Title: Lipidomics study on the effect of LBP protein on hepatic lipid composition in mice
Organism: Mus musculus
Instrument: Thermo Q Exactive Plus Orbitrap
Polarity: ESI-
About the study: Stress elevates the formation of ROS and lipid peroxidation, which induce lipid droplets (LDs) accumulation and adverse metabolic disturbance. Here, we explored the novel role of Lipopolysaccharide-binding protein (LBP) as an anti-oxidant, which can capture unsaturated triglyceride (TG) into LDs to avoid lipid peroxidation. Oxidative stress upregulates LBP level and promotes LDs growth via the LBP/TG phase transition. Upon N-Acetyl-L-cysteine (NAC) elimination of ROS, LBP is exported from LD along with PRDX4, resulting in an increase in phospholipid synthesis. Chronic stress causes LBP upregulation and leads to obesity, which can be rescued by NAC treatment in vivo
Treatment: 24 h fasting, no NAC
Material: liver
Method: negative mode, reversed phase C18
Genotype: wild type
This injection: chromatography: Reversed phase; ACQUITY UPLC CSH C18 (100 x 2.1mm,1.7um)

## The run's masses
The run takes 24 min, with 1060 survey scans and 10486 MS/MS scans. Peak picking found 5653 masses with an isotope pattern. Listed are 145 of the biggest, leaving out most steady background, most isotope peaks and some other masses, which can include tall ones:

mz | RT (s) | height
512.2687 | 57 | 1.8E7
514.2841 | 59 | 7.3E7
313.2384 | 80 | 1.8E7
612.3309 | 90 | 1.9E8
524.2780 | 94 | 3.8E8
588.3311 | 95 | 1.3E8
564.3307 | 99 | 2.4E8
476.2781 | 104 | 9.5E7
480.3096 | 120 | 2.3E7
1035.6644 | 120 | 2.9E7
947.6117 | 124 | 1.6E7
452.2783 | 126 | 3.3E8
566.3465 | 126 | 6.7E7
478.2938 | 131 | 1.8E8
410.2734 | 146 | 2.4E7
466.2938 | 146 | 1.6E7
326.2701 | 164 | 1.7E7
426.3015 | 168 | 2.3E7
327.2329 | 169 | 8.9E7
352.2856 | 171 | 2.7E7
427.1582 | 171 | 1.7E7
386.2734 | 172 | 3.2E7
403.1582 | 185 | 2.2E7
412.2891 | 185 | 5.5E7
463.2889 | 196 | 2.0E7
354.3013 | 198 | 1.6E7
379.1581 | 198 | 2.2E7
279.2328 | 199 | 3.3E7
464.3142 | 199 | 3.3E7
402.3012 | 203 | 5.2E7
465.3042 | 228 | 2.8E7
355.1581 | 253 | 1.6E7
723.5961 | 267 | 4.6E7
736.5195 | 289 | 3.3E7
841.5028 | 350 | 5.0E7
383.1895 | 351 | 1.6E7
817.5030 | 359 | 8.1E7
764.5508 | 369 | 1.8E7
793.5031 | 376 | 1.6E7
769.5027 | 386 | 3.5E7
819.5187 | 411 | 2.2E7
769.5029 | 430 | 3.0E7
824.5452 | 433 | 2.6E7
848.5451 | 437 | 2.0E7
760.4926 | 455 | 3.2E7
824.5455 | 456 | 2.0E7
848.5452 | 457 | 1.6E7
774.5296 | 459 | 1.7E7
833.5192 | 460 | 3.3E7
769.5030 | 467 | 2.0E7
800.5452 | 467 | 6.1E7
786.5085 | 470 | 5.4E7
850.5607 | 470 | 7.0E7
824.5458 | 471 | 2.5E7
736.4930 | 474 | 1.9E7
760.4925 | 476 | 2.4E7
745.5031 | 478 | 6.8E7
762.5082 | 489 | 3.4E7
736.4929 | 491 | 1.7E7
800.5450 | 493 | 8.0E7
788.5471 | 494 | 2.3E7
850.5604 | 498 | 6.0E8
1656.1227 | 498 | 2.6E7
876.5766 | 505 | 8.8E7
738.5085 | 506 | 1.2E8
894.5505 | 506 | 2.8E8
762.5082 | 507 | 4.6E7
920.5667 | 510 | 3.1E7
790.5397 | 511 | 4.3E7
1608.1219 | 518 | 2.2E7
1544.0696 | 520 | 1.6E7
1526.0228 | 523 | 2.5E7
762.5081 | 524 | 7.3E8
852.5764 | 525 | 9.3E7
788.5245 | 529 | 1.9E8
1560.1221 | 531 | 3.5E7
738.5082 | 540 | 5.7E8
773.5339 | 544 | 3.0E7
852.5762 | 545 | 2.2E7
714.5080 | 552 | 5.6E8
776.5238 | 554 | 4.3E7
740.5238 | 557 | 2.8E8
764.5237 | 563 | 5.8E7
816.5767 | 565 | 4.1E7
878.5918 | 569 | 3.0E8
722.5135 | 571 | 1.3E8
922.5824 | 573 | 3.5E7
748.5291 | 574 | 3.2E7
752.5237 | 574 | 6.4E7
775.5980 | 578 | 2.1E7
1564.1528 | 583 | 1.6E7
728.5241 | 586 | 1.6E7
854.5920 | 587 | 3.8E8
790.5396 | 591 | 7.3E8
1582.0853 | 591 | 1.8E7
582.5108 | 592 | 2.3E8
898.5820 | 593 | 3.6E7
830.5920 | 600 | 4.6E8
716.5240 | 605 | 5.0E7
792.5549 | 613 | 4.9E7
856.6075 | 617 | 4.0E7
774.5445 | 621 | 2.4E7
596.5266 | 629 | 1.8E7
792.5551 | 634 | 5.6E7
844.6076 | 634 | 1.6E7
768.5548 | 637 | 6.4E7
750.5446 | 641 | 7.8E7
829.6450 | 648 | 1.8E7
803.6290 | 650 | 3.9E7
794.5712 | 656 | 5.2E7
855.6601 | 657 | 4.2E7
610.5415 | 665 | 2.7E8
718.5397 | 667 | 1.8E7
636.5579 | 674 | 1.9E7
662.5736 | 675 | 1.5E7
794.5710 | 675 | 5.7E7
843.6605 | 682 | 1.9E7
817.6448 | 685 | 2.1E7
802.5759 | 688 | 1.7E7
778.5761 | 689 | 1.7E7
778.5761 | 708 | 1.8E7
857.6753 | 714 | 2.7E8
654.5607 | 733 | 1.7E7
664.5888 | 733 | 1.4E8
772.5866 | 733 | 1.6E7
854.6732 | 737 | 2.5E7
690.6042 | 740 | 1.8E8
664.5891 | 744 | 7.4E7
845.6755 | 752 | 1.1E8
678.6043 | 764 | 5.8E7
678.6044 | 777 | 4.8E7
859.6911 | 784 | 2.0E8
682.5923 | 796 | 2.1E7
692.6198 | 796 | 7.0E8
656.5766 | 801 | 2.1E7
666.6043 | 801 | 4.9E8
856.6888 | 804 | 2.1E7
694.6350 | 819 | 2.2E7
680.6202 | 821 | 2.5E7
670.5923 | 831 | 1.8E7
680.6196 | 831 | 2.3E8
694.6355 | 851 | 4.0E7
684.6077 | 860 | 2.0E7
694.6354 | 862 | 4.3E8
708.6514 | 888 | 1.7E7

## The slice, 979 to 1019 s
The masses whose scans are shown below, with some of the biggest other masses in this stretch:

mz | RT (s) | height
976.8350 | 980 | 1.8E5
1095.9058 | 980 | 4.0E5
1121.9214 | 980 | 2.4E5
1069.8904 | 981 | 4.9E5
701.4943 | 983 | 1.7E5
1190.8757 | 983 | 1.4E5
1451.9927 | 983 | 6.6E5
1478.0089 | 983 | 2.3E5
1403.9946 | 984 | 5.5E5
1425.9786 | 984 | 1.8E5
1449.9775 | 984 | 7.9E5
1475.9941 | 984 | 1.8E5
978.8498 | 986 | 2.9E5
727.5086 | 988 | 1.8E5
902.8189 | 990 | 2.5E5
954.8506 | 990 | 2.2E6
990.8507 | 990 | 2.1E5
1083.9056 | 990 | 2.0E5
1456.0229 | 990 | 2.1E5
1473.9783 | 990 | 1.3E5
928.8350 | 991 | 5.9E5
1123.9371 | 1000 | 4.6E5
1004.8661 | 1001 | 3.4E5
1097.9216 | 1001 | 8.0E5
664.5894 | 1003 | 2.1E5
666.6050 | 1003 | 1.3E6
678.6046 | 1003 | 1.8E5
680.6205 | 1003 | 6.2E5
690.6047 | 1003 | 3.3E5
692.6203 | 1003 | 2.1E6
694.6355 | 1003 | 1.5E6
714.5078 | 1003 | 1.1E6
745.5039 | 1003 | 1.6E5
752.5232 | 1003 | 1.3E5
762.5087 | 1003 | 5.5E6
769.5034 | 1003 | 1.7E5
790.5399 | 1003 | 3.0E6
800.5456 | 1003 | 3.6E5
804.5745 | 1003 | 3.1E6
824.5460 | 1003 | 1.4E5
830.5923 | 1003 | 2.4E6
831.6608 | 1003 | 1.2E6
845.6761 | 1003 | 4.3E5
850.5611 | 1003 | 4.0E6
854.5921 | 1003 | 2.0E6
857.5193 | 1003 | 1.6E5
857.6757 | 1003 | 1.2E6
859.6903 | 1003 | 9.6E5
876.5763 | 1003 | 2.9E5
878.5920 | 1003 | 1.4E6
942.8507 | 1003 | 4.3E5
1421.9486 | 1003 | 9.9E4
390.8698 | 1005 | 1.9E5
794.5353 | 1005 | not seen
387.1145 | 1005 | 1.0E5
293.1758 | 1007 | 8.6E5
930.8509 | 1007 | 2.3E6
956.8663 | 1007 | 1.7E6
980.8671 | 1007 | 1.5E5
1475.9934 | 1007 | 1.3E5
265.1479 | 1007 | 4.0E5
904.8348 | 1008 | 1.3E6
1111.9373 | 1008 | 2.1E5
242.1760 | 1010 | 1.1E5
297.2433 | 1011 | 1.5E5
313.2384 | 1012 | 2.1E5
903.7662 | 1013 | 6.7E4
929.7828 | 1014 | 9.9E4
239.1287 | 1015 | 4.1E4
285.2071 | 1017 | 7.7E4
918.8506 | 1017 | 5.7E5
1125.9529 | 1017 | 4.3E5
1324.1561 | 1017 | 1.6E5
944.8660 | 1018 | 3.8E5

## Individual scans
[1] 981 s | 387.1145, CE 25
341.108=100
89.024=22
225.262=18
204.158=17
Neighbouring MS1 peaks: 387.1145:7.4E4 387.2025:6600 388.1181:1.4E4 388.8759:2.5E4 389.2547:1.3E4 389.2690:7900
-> Ion formula C13H23O13-; adduct and structure open. Confidence 1.00.
Annotated peaks:
341.108 = C12H21O11-
89.024 = C3H5O3-

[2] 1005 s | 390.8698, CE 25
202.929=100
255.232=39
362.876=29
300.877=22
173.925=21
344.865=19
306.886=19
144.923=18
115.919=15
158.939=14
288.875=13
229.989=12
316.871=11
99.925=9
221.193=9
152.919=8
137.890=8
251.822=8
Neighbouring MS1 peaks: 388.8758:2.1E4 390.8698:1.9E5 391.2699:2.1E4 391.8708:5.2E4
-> Likely inorganic or metal-containing ion. Confidence 0.80.

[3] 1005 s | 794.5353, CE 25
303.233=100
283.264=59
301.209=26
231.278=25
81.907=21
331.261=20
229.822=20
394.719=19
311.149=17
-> A weak lead: PS O-38:5, C44H78NO9P, [M-H]-. Confidence 0.59.
Annotated peaks:
311.149 = C16H23O6-
303.233 = C20H31O2-
283.264 = C18H35O2-

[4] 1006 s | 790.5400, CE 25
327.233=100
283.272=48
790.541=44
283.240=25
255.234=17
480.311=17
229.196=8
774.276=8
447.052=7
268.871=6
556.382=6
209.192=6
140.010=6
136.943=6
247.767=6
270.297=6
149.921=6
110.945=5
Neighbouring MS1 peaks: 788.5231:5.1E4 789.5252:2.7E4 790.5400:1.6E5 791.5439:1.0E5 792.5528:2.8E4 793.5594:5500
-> Ion C45H77NO8P-, likely [M-H]- of C45H78NO8P; structure open. Confidence 0.93. Class: Glycerophospholipids. A better scan would help confirm this.
Annotated peaks:
790.541 = precursor
480.311 = C30H42NO4-
327.233 = C22H31O2-
229.196 = C17H25-
209.192 = C14H25O-

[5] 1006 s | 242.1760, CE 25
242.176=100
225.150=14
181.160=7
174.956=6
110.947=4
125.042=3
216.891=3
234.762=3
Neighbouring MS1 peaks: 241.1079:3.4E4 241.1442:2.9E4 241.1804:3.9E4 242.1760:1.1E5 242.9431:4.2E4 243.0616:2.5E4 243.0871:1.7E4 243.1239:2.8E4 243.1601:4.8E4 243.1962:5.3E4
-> Ion C13H24NO3-, likely [M-H]- of C13H25NO3; structure open. A better scan would help confirm this. Confidence 0.77.
Ranked candidates for C13H25NO3 [M-H]-:
7% 2-amino-4-oxotridecanoic acid, CCCCCCCCCC(=O)CC(N)C(=O)O
3% 13-amino-13-oxotridecanoic acid, NC(=O)CCCCCCCCCCCC(=O)O (in silico)
90% something else
Annotated peaks:
242.176 = precursor
225.150 = C13H21O3-
181.160 = C12H21O-

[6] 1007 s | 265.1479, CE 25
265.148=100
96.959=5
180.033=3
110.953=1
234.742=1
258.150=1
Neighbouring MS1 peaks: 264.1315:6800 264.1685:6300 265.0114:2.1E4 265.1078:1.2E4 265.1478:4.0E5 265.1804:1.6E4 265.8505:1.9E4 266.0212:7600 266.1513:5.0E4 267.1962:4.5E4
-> Best ion formula, uncertain: C12H25O4S-.

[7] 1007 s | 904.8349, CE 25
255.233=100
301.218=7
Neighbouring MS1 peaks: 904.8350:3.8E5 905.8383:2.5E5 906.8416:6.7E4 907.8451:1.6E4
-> Best ion formula, uncertain: C57H110NO6-. Confidence 0.83.
Annotated peaks:
301.218 = C20H29O2-
255.233 = C16H31O2-

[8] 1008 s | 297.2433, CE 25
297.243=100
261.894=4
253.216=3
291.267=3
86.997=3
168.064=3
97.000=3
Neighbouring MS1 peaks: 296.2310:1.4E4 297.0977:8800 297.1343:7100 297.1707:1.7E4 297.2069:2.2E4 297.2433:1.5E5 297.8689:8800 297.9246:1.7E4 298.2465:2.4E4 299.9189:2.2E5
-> Best ion formula, uncertain: C18H33O3-. A better scan would help confirm this.

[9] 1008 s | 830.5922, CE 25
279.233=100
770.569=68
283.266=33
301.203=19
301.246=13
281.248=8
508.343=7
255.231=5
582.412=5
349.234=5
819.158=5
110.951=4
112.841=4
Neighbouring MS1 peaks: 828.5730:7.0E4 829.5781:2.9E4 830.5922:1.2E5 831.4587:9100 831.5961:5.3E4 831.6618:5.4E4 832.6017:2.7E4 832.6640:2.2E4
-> [M+HCOO]- of PC 18:0_18:2, C44H84NO8P (rule-based lipid annotation). Double-bond positions are not determined.
Annotated peaks:
770.569 = C43H81NO8P-
582.412 = C29H61NO8P-
281.248 = C18H33O2-
279.233 = C18H31O2-

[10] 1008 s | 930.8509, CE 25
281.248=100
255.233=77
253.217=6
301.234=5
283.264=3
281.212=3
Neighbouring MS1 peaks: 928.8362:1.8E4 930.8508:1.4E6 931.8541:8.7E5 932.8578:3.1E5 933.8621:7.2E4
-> Best ion formula, uncertain: C59H112NO6-. A better scan would help confirm this. Confidence 0.73.
Annotated peaks:
281.248 = C18H33O2-
255.233 = C16H31O2-
253.217 = C16H29O2-

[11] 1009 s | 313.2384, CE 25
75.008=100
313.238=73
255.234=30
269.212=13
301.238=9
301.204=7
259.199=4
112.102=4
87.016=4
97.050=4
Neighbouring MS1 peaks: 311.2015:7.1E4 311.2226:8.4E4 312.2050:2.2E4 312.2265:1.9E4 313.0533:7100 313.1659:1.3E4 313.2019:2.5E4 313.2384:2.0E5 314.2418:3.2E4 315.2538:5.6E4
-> Ion C18H33O4-, likely [M-H]- of C18H34O4; structure open.

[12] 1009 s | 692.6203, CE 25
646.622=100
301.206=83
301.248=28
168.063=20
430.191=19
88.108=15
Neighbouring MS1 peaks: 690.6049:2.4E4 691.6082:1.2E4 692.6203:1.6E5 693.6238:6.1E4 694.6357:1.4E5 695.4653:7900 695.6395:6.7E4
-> Ion formula C43H82NO5-; adduct and structure open. A better scan would help confirm this.

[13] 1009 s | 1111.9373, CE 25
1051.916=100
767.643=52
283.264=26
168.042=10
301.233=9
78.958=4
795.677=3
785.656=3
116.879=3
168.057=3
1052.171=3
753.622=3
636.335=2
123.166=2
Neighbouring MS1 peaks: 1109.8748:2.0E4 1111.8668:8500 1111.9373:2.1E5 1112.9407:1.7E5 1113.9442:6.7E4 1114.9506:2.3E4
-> Best ion formula, uncertain: C65H128N2O9P-. Confidence 0.58.
Ranked candidates for C64H127N2O7P [M+HCOO]-:
25% CCCCCCCCCCCCC=CC(OC(=O)CCCCCCCCCCCCCCCCC)C(COP(=O)([O-])OCC[N+](C)(C)C)NC(=O)CCCCCCCCCCCCCCCCCCCCCCC
75% something else
Annotated peaks:
1051.916 = C63H124N2O7P-
767.643 = C45H88N2O5P-
283.264 = C18H35O2-
168.042 = C4H11NO4P-

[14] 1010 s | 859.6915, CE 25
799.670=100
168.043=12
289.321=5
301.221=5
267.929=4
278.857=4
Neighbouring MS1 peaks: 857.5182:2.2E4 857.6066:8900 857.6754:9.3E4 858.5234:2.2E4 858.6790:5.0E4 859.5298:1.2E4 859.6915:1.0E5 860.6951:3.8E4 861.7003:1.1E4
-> Lipid: SM 42:1;O2 (C47H95N2O6P, [M+HCOO]-). Sum composition; the individual chains are not resolved.
Annotated peaks:
799.670 = C46H92N2O6P-
168.043 = C4H11NO4P-

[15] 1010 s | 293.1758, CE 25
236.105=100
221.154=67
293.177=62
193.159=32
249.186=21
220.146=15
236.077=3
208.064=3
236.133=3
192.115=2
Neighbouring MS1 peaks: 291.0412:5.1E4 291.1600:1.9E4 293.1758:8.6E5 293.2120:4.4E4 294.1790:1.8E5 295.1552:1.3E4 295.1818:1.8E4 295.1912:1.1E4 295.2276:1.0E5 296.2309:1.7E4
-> The ion is best explained as C17H25O4-.
Annotated peaks:
293.177 = precursor
249.186 = C16H25O2-
236.105 = C13H16O4-•
221.154 = C14H21O2-
220.146 = C14H20O2-•
193.159 = C13H21O-

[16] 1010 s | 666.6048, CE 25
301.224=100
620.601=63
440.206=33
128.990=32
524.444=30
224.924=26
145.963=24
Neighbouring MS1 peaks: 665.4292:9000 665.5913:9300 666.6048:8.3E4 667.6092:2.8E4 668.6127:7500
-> Best ion formula, uncertain: C41H80NO5-.

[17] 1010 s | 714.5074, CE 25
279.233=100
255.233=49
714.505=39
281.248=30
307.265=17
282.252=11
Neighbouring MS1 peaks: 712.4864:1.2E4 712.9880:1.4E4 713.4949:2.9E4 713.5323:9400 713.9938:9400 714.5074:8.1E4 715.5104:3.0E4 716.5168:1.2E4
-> Ion C39H73NO8P-, likely [M-H]- of C39H74NO8P; structure open. Confidence 0.95. Class: Glycerophospholipids.
Annotated peaks:
714.505 = precursor
281.248 = C18H33O2-
279.233 = C18H31O2-
255.233 = C16H31O2-

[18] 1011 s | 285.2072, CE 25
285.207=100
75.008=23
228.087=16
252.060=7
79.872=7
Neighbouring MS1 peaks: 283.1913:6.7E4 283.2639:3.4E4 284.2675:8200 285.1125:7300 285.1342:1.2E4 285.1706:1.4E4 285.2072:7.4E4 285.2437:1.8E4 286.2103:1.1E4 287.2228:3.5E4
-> Ion C16H29O4-, likely [M-H]- of C16H30O4; structure open.

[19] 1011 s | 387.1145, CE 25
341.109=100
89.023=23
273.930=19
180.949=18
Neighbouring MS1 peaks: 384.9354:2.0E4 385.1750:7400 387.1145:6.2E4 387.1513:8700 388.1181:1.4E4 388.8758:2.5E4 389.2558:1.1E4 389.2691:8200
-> Ion formula C13H23O13-; adduct and structure open. Confidence 1.00.
Annotated peaks:
341.109 = C12H21O11-

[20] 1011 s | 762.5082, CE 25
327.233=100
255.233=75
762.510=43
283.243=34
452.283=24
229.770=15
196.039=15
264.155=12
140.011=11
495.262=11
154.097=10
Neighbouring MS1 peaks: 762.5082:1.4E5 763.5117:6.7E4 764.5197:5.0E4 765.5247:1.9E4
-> Fragments are those of a phosphatidylethanolamine. Mass fits PE 16:0_22:6, C43H74NO8P, as [M-H]-. Double-bond positions are not determined.
Annotated peaks:
762.510 = precursor
327.233 = C22H31O2-
283.243 = C21H31-
255.233 = C16H31O2-
196.039 = C5H11NO5P-
140.011 = C2H7NO4P-

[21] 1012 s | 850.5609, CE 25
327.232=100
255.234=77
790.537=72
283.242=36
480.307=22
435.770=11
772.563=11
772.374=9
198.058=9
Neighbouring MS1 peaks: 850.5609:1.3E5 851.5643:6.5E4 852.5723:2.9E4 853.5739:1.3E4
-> Fragments are those of a phosphatidylcholine. Mass fits PC 16:0_22:6, C46H80NO8P, as [M+HCOO]-. Chain lengths come from the fragments; sn-positions and double-bond positions are open.
Annotated peaks:
790.537 = C45H77NO8P-
772.563 = C46H79NO6P-
327.232 = C22H31O2-
283.242 = C21H31-
255.234 = C16H31O2-

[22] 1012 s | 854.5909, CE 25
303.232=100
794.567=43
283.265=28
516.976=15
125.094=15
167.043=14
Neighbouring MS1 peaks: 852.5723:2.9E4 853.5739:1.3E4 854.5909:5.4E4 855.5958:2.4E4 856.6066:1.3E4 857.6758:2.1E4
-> Fragments are those of a phosphatidylcholine. Mass fits PC 18:0_20:4, C46H84NO8P, as [M+HCOO]-.
Annotated peaks:
303.232 = C20H31O2-
283.265 = C18H35O2-

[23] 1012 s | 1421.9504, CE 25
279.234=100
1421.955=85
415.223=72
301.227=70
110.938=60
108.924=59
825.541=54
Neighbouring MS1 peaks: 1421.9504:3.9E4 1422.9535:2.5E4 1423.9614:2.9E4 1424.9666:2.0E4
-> Best ion formula, uncertain: C79H139O17P2-.

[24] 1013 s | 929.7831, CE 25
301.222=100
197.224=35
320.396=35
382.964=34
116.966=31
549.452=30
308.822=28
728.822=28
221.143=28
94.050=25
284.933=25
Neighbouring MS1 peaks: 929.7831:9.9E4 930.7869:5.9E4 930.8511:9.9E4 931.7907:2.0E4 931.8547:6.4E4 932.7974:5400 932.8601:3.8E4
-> Best ion formula, uncertain: C58H105O8-. Much of the strong signal is not assigned to this ion.

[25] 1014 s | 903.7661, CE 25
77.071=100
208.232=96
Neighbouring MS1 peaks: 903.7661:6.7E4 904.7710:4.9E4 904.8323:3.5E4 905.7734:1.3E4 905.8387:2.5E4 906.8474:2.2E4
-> Best ion formula, uncertain: C56H103O8-. A better scan would help confirm this. Much of the strong signal is not assigned to this ion.

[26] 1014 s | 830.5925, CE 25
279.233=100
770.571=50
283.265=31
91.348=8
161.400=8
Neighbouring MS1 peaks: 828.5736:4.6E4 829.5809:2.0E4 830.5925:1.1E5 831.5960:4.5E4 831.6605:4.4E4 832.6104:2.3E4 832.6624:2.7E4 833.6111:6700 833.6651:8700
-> Ion C45H85NO10P-, likely [M+HCOO]- of C44H84NO8P; structure open. Confidence 1.00.
Annotated peaks:
770.571 = C43H81NO8P-
279.233 = C18H31O2-

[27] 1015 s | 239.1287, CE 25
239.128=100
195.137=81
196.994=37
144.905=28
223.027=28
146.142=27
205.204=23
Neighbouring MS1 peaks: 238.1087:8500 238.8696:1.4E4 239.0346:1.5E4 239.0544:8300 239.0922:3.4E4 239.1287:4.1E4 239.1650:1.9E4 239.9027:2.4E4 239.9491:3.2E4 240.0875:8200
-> Best ion formula, uncertain: C13H19O4-. This ion alone may not settle the call. The spectrum may be mixed.

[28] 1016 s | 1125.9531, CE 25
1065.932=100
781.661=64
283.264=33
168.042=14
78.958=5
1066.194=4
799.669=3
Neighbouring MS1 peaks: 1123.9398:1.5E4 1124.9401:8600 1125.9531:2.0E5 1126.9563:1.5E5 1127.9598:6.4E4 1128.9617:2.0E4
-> Tentatively CCCCCCCCCCCCCC=CC(OC(=O)CCCCCCCCCCCCCCCCC)C(COP(=O)([O-])OCC[N+](C)(C)C)NC(=O)CCCCCCCCCCCCCCCCCCCCCCC or a related isomer (C65H129N2O7P, [M+HCOO]-). Confidence 0.51.
Ranked candidates for C65H129N2O7P [M+HCOO]-:
16% CCCCCCCCCCCCCC=CC(OC(=O)CCCCCCCCCCCCCCCCC)C(COP(=O)([O-])OCC[N+](C)(C)C)NC(=O)CCCCCCCCCCCCCCCCCCCCCCC
7% CCCCCCCCCCCC=CC(OC(=O)CCCCCCCCCCCCCCCCC)C(COP(=O)([O-])OCC[N+](C)(C)C)NC(=O)CCCCCCCCCCCCCCCCCCCCCCCCC
77% something else
Annotated peaks:
1065.932 = C64H126N2O7P-
781.661 = C46H90N2O5P-
283.264 = C18H35O2-
168.042 = C4H11NO4P-

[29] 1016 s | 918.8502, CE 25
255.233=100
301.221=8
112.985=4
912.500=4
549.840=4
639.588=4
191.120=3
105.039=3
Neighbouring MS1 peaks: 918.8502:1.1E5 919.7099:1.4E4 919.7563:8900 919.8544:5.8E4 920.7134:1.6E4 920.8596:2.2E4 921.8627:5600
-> Best ion formula, uncertain: C58H112NO6-. Confidence 0.85.
Annotated peaks:
255.233 = C16H31O2-

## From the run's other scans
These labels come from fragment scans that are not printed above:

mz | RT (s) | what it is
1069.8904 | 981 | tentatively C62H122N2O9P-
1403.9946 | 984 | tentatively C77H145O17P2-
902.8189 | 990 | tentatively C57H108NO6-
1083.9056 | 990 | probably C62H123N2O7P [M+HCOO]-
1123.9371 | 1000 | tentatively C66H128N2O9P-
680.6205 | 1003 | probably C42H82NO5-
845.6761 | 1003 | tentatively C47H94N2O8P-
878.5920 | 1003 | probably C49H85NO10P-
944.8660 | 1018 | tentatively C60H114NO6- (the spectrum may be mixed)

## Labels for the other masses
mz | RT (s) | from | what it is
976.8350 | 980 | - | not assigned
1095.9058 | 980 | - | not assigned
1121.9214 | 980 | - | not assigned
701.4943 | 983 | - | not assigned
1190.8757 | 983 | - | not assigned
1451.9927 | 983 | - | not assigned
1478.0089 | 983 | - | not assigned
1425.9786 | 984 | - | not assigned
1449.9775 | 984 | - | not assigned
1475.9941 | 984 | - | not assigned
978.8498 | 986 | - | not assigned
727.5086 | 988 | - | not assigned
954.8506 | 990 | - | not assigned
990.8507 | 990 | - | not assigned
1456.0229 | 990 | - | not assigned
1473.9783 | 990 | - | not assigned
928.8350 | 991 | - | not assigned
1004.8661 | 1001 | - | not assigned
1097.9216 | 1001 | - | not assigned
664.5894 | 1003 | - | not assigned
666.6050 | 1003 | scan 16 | tentatively C41H80NO5-
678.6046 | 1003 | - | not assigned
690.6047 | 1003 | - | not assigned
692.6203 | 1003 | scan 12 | probably C43H82NO5-
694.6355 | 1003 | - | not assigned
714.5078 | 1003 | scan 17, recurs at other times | probably C39H74NO8P [M-H]- (perhaps background, or a peak's tail)
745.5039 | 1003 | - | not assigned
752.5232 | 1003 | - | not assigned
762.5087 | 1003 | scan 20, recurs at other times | PE 16:0_22:6, C43H74NO8P [M-H]- (perhaps background, or a peak's tail)
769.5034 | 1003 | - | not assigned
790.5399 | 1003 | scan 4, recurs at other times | probably C45H78NO8P [M-H]- (perhaps background, or a peak's tail)
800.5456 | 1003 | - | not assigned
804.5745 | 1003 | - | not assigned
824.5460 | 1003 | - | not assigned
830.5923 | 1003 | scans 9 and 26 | PC 18:0_18:2, C44H84NO8P [M+HCOO]-
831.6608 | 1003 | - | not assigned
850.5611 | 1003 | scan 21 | PC 16:0_22:6, C46H80NO8P [M+HCOO]-
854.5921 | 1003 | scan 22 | PC 18:0_20:4, C46H84NO8P [M+HCOO]-
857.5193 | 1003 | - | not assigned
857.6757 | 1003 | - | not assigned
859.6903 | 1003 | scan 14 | SM 42:1;O2, C47H95N2O6P [M+HCOO]-
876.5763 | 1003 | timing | probably [M-H+HCOONa]- of the molecule that gives 854.5921 (PC 18:0_20:4)
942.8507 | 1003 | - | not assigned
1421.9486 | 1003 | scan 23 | tentatively C79H139O17P2-
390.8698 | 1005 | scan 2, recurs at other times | probably an inorganic or metal-containing ion (perhaps background, or a peak's tail)
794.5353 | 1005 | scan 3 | tentatively PS O-38:5, C44H78NO9P [M-H]- (not in the survey scan, so doubtful)
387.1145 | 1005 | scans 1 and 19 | C13H23O13-
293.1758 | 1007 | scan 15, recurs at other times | C17H25O4- (perhaps background, or a peak's tail)
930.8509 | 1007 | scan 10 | tentatively C59H112NO6-
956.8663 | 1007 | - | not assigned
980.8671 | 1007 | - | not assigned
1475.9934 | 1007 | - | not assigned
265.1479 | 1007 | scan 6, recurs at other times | tentatively C12H25O4S- (perhaps background, or a peak's tail)
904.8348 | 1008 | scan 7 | tentatively C57H110NO6-
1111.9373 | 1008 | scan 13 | tentatively C65H128N2O9P-
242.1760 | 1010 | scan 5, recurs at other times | probably C13H25NO3 [M-H]- (perhaps background, or a peak's tail)
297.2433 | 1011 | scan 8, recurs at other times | tentatively C18H33O3- (perhaps background, or a peak's tail)
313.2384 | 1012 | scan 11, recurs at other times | probably C18H34O4 [M-H]- (perhaps background, or a peak's tail)
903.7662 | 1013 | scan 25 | tentatively C56H103O8- (the spectrum may be mixed)
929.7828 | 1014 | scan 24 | tentatively C58H105O8- (the spectrum may be mixed)
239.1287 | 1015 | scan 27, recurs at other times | tentatively C13H19O4- (the spectrum may be mixed) (perhaps background, or a peak's tail)
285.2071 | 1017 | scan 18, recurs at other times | probably C16H30O4 [M-H]- (perhaps background, or a peak's tail)
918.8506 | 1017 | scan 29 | tentatively C58H112NO6-
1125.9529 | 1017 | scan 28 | tentatively CCCCCCCCCCCCCC=CC(OC(=O)CCCCCCCCCCCCCCCCC)C(COP(=O)([O-])OCC[N+](C)(C)C)NC(=O)CCCCCCCCCCCCCCCCCCCCCCC or an isomer, C65H129N2O7P [M+HCOO]-
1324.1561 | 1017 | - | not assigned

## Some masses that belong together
- At 1003 s, 2 masses probably come from one molecule, PC 18:0_20:4 (C46H84NO8P): 854.5921 [M+HCOO]- and 876.5763 [M-H+HCOONa]-.